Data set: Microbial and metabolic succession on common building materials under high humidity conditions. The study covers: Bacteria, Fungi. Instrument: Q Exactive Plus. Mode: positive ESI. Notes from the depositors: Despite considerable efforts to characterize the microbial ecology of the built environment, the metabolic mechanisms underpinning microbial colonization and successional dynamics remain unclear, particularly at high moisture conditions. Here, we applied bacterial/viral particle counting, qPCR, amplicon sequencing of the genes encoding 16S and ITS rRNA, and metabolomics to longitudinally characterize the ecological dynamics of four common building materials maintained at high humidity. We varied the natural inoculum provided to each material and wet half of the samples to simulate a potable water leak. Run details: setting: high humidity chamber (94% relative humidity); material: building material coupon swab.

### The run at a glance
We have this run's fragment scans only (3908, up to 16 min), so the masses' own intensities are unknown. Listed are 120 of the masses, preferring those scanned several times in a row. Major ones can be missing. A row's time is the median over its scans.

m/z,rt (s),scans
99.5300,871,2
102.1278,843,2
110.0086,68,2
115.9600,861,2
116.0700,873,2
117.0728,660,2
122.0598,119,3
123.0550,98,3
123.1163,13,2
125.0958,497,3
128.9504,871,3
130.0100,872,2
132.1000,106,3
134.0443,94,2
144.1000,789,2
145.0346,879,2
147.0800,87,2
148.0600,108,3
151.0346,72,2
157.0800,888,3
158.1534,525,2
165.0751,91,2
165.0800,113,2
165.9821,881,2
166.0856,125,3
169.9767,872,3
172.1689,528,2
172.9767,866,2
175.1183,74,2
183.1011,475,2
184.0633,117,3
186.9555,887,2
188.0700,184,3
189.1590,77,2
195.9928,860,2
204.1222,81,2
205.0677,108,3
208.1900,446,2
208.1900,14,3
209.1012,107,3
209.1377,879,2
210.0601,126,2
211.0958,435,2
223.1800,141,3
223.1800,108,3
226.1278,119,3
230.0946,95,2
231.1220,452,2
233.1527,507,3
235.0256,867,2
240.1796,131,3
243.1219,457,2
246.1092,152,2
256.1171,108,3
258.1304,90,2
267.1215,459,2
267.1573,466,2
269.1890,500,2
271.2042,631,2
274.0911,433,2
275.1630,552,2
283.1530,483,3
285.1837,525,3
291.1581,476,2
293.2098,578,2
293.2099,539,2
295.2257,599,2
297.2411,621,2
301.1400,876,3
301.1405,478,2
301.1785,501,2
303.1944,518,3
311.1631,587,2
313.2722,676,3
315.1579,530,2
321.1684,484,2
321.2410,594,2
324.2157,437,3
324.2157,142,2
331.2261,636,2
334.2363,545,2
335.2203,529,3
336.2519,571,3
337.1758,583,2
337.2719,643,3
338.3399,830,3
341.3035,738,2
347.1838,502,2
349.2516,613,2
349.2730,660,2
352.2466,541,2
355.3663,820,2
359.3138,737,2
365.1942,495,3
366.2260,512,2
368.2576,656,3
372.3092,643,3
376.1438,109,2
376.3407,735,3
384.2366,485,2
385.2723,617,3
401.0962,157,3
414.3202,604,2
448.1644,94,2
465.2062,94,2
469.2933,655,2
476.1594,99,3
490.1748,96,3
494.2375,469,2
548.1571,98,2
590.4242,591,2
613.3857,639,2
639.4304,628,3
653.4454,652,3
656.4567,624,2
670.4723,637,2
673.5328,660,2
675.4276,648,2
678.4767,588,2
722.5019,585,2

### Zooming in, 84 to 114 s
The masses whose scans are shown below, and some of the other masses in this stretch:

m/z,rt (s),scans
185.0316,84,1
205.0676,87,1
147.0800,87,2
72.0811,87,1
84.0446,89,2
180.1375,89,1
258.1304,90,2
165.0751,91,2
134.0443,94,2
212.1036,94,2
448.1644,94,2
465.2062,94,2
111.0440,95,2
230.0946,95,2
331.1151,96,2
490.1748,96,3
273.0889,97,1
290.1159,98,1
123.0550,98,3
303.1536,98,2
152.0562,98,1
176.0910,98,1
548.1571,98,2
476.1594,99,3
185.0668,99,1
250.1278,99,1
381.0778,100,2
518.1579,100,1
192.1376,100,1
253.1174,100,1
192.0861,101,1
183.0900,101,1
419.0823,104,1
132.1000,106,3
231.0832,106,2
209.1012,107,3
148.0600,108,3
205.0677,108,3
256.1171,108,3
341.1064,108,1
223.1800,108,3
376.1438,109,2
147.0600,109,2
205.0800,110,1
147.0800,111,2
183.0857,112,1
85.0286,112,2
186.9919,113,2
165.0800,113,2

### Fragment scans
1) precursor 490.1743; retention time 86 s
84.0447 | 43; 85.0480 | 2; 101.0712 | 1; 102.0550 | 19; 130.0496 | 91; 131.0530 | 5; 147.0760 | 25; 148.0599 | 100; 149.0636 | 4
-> Reads as magnesium adduct ion (MgC17H30N4O11+). Confidence 0.56.

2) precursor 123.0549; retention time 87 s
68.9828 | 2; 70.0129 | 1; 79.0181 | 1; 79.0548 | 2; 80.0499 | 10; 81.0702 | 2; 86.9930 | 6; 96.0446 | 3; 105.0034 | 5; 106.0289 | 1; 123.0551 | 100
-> Likely Nicotinamide, NC(=O)c1cccnc1 (C6H6N2O, [M+H]+).

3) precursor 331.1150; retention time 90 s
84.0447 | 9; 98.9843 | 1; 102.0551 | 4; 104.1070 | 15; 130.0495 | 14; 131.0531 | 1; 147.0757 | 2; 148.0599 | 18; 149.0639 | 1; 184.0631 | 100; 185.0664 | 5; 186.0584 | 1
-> By mass alone: 130.0495 C5H8NO3+, 104.1070 C5H14NO+, 84.0447 C4H6NO+. No formula scored well. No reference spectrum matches.

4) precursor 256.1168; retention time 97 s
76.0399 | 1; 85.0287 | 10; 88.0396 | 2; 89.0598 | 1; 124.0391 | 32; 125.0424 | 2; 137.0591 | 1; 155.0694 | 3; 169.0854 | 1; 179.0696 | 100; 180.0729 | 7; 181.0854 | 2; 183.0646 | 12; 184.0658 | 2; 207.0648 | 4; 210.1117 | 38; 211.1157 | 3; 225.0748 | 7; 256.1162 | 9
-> [M+H]+ of C12H17NO5; best candidate, uncertain: CNC(Cc1cc(OC)c(O)c(OC)c1)C(=O)O. Confidence 0.64. Likely class: Carboxylic acids and derivatives.
Ranked candidates for C12H17NO5 [M+H]+:
CNC(Cc1cc(OC)c(O)c(OC)c1)C(=O)O (64%)
not listed (36%)
Peak formulas, by exact mass:
256.1162: precursor
225.0748: C11H13O5+ loss of CH5N
210.1117: C11H16NO3+ loss of CH2O2
207.0648: C11H11O4+
183.0646: C9H11O4+ loss of C3H7NO
179.0696: C10H11O3+ loss of C2H7NO2
124.0391: C6H6NO2+ loss of C6H12O3
85.0287: C4H5O2+ loss of C8H13NO3

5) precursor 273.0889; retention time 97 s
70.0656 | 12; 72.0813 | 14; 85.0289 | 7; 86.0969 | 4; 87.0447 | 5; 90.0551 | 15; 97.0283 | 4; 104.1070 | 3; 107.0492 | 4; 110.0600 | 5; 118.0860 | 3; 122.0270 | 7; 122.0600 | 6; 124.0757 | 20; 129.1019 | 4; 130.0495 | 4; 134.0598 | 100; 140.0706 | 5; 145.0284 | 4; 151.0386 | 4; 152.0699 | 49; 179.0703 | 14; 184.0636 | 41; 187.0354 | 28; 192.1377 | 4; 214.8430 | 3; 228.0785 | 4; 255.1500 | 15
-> Best ion formula, uncertain: C11H17N2O4S+. Confidence 0.64.
Ranked candidates for C11H16N2O4S [M+H]+:
Thienamycin, CC(O)C1C(=O)N2C(C(=O)O)=C(SCCN)CC12 (15%)
not listed (85%)
Peak formulas, by exact mass:
184.0636: C5H14NO4S+ loss of C6H3N
179.0703: C10H11O3+ loss of CH6N2OS
152.0699: C8H10NO2+ loss of C3H7NO2S
151.0386: C8H7O3+ loss of C3H10N2OS
140.0706: C7H10NO2+ loss of C4H7NO2S
134.0598: C8H8NO+ loss of C3H9NO3S
129.1019: C6H13N2O+ loss of C5H4O3S
124.0757: C7H10NO+ loss of C4H7NO3S
122.0600: C7H8NO+ loss of C4H9NO3S
122.0270: C3H8NO2S+ loss of C8H9NO2
110.0600: C6H8NO+ loss of C5H9NO3S
90.0551: C3H8NO2+ loss of C8H9NO2S
87.0447: C4H7O2+ loss of C7H10N2O2S
85.0289: C4H5O2+ loss of C7H12N2O2S
72.0813: C4H10N+
70.0656: C4H8N+

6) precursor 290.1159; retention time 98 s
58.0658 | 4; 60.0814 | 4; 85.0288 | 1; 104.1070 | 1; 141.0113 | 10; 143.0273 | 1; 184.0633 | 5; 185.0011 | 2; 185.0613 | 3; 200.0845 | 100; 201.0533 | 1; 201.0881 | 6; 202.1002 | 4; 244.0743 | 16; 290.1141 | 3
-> Precursor loses C2H6O to 244.0743. Ranked ion formulas (unconfirmed): C11H20N3O4S+ 0.73. Top candidate: [M+H]+ of C11H19N3O4S. Assuming C11H20N3O4S+: assigned ions: 244.0743 C9H14N3O3S+, 200.0845 C8H14N3OS+, 184.0633 C5H14NO4S+, 141.0113 C5H5N2OS+. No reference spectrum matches.

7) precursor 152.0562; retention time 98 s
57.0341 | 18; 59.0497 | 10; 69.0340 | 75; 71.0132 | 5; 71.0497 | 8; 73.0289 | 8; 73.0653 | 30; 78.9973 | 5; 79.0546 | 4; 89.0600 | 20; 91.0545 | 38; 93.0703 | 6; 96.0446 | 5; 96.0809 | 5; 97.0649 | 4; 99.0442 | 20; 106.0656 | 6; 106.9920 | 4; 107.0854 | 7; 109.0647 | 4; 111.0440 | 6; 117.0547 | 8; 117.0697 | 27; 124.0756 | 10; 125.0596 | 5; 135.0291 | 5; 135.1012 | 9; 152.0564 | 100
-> Best ion formula, uncertain: C5H6N5O+.

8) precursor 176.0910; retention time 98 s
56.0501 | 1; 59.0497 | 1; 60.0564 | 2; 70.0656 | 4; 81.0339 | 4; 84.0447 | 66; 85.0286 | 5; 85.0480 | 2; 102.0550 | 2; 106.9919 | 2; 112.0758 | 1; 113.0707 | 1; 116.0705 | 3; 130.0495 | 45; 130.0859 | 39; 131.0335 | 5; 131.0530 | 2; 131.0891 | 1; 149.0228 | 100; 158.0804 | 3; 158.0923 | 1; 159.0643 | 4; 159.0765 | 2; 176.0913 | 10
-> The ion is C7H14NO4+. Confidence 1.00. Likely class: Carboxylic acids and derivatives.
Peak formulas, by exact mass:
176.0913: precursor
131.0335: C5H7O4+ loss of C2H7N
130.0859: C6H12NO2+ loss of CH2O2
130.0495: C5H8NO3+ loss of C2H6O
85.0286: C4H5O2+ loss of C3H9NO2
84.0447: C4H6NO+ loss of C3H8O3
81.0339: C5H5O+
70.0656: C4H8N+ loss of C3H6O4

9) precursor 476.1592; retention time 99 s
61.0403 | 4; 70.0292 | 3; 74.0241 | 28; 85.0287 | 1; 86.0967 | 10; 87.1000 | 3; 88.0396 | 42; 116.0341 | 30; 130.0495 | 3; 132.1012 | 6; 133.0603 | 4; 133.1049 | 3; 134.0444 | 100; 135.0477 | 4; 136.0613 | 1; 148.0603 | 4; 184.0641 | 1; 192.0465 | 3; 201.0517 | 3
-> By mass alone: 116.0341 C4H6NO3+, 88.0396 C3H6NO2+, 86.0967 C5H12N+, 74.0241 C2H4NO2+. No formula scored well. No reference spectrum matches.

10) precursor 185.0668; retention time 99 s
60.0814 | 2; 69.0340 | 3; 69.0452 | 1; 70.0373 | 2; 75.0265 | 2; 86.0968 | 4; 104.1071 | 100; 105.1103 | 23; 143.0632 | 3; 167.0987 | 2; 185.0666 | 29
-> Likely choline sulfate, C[N+](C)(C)CCOS(=O)(=O)[O-] (C5H13NO4S, [M+H]+). Confidence 0.78. Likely class: Organic sulfuric acids and derivatives. The selected precursor is its M+1 isotope peak.

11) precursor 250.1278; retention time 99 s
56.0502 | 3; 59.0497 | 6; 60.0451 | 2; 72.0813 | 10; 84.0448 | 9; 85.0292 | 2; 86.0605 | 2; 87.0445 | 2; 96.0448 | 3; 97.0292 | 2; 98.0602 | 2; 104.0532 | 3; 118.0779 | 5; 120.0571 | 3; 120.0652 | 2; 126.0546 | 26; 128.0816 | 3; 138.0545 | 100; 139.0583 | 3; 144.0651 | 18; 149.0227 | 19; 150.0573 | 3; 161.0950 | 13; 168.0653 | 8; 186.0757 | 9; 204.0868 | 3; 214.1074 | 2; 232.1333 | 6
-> [M+H]+ of C10H19NO6; best candidate, uncertain: CCOC1OC(CO)C(O)C(O)C1NC(C)=O. Confidence 0.63. Likely class: Organooxygen compounds.
Ranked candidates for C10H19NO6 [M+H]+:
CCOC1OC(CO)C(O)C(O)C1NC(C)=O (63%)
not listed (37%)
Peak formulas, by exact mass:
186.0757: C8H12NO4+
168.0653: C8H10NO3+
144.0651: C6H10NO3+ loss of C4H10O3
138.0545: C7H8NO2+
126.0546: C6H8NO2+
84.0448: C4H6NO+ loss of C6H14O5
72.0813: C4H10N+ loss of C6H10O6
59.0497: C3H7O+ loss of C7H13NO5

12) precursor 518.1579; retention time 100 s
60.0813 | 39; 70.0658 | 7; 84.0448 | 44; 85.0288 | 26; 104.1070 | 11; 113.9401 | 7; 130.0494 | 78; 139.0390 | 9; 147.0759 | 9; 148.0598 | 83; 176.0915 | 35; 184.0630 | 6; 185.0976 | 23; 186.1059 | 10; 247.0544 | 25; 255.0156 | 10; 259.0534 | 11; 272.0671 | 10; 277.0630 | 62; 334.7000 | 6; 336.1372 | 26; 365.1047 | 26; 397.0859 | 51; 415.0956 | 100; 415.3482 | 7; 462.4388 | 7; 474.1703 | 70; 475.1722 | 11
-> Precursor loses CO2 to 474.1703. By mass alone: 147.0759 C5H11N2O3+, 139.0390 C7H7O3+, 130.0494 C5H8NO3+, 104.1070 C5H14NO+, 85.0288 C4H5O2+, 84.0448 C4H6NO+, 70.0658 C4H8N+, 60.0813 C3H10N+. Possible markers: 85.0288 (the acylcarnitine marker), 84.0448 (glutamate or glutamine fragment). Ranked ion formulas (unconfirmed): C32H24NO6+ 0.47. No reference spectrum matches.

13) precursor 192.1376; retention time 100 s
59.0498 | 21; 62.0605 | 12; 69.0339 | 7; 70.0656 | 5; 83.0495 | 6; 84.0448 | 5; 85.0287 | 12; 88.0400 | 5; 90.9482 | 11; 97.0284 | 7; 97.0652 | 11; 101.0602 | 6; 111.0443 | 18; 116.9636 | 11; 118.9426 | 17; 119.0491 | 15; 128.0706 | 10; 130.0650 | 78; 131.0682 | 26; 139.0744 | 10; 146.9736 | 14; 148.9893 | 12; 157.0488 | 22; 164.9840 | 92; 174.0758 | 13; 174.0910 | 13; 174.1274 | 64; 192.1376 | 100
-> Ion C12H18NO+, likely [M+H]+ of C12H17NO; structure open.

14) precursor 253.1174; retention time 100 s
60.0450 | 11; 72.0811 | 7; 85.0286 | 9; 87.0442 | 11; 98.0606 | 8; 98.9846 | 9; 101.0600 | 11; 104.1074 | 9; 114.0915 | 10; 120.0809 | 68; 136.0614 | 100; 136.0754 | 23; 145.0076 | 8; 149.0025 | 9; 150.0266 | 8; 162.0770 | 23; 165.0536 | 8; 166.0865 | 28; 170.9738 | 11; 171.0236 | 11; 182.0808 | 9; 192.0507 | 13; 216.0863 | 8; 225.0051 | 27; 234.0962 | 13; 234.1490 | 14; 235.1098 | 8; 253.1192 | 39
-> Best ion formula, uncertain: C12H17N2O4+.

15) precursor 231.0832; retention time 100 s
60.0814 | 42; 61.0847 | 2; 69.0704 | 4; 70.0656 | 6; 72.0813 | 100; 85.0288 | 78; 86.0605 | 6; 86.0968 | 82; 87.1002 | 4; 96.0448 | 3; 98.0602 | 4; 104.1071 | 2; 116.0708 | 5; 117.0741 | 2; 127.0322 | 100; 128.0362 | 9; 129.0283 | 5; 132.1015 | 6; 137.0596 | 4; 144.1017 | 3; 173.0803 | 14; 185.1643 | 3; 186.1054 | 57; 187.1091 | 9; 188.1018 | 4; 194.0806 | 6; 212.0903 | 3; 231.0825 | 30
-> No formula scored well. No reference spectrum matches.

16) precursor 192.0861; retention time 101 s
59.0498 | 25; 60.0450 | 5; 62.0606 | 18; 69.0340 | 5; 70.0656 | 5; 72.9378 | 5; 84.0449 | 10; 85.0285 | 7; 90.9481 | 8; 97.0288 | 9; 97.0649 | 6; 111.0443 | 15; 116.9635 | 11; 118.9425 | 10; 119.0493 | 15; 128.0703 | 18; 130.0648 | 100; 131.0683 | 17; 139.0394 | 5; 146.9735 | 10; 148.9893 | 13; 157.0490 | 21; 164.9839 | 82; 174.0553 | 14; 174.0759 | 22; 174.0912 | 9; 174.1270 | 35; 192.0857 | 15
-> Best ion formula, uncertain: C7H14NO5+. Some main peaks are unassigned, so the spectrum may be mixed.

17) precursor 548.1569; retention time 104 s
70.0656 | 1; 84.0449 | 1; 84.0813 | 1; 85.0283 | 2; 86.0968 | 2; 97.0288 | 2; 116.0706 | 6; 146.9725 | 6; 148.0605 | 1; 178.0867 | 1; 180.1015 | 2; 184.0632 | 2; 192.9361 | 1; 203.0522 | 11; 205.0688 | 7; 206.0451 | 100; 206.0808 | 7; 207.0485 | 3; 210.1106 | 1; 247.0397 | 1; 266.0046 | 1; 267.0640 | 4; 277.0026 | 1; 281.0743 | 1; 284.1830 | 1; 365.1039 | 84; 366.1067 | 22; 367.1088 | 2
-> By mass alone: 116.0706 C5H10NO2+. Ranked ion formulas (unconfirmed): C26H30NO10S+ 0.34. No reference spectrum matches.

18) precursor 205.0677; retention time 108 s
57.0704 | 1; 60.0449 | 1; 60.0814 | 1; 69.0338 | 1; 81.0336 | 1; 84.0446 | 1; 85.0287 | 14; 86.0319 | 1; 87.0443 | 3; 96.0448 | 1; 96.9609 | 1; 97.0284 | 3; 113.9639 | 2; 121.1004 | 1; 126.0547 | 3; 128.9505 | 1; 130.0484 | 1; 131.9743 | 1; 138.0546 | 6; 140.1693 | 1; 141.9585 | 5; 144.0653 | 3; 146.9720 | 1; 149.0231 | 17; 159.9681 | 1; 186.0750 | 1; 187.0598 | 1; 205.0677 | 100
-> Best ion formula, uncertain: C6H14NaO6+.

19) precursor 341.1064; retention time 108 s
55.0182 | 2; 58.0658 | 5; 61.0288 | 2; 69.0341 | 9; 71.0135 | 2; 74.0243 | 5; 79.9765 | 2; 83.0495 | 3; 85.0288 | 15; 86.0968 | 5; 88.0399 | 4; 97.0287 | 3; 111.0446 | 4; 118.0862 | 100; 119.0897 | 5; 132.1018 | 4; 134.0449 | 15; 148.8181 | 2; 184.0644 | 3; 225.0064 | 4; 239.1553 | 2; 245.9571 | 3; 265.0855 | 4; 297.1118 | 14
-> By mass alone: 118.0862 C5H12NO2+, 86.0968 C5H12N+, 85.0288 C4H5O2+, 69.0341 C4H5O+. No formula scored well. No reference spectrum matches.

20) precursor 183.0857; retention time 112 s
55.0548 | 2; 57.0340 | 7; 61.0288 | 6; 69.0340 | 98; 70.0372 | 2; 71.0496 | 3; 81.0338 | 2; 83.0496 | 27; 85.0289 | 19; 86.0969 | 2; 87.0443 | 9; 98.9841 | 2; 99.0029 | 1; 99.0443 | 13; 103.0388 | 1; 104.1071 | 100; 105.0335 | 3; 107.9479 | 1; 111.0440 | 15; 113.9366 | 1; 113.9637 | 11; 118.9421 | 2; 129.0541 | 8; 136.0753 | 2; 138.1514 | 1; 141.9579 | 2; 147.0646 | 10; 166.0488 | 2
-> Likely Mannitol, OCC(O)C(O)C(O)C(O)CO or a close isomer (C6H14O6, [M+H]+). Confidence 0.88.
Peak formulas, by exact mass:
147.0646: C6H11O4+ loss of 2 H2O
129.0541: C6H9O3+ loss of 3 H2O
111.0440: C6H7O2+
99.0443: C5H7O2+
87.0443: C4H7O2+
85.0289: C4H5O2+
83.0496: C5H7O+
69.0340: C4H5O+
61.0288: C2H5O2+ loss of C4H10O4
57.0340: C3H5O+

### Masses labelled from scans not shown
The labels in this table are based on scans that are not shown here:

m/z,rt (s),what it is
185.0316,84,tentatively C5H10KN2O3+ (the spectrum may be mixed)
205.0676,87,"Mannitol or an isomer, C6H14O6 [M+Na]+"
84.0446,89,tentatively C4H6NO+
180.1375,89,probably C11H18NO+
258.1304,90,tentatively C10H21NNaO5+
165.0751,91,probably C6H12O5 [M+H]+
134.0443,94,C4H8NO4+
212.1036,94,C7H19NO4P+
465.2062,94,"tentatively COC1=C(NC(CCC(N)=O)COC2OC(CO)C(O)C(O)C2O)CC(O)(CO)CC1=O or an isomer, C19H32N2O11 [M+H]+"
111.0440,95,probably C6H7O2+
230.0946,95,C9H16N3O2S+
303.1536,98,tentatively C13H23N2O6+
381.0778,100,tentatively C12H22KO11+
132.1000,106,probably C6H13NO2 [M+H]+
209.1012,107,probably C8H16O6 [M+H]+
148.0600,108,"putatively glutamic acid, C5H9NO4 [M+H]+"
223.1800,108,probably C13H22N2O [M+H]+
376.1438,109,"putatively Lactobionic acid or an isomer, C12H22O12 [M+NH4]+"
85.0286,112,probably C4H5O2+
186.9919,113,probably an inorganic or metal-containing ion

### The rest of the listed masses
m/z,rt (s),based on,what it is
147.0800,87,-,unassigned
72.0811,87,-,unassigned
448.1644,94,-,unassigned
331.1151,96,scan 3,unassigned
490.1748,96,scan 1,probably a magnesium adduct ion
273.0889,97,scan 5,tentatively C11H17N2O4S+
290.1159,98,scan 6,unassigned
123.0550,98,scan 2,"likely Nicotinamide, C6H6N2O [M+H]+"
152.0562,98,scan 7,tentatively C5H6N5O+
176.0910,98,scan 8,C7H14NO4+
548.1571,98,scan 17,unassigned
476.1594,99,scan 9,unassigned
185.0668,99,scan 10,perhaps an isotope peak of C5H14NO4S+
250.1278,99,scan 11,"tentatively CCOC1OC(CO)C(O)C(O)C1NC(C)=O, C10H19NO6 [M+H]+"
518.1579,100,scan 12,unassigned
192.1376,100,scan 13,probably C12H17NO [M+H]+
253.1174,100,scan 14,tentatively C12H17N2O4+
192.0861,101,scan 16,tentatively C7H14NO5+ (the spectrum may be mixed)
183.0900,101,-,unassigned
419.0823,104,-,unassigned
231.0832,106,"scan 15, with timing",probably [M+Na]+ of the molecule that gives 209.1012 (C8H16O6)
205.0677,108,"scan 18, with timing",probably [M+Na]+ of the molecule that gives 183.0857 (likely Mannitol or an isomer)
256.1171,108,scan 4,"tentatively CNC(Cc1cc(OC)c(O)c(OC)c1)C(=O)O, C12H17NO5 [M+H]+"
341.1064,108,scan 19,unassigned
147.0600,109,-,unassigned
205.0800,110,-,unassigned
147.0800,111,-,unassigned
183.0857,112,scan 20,"likely Mannitol or an isomer, C6H14O6 [M+H]+"
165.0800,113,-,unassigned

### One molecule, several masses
- At 107 s, 2 masses probably come from one molecule, C8H16O6: 209.1012 [M+H]+ and 231.0832 [M+Na]+.
- At 112 s, 2 masses probably come from one molecule, likely Mannitol or an isomer (C6H14O6): 183.0857 [M+H]+ and 205.0677 [M+Na]+.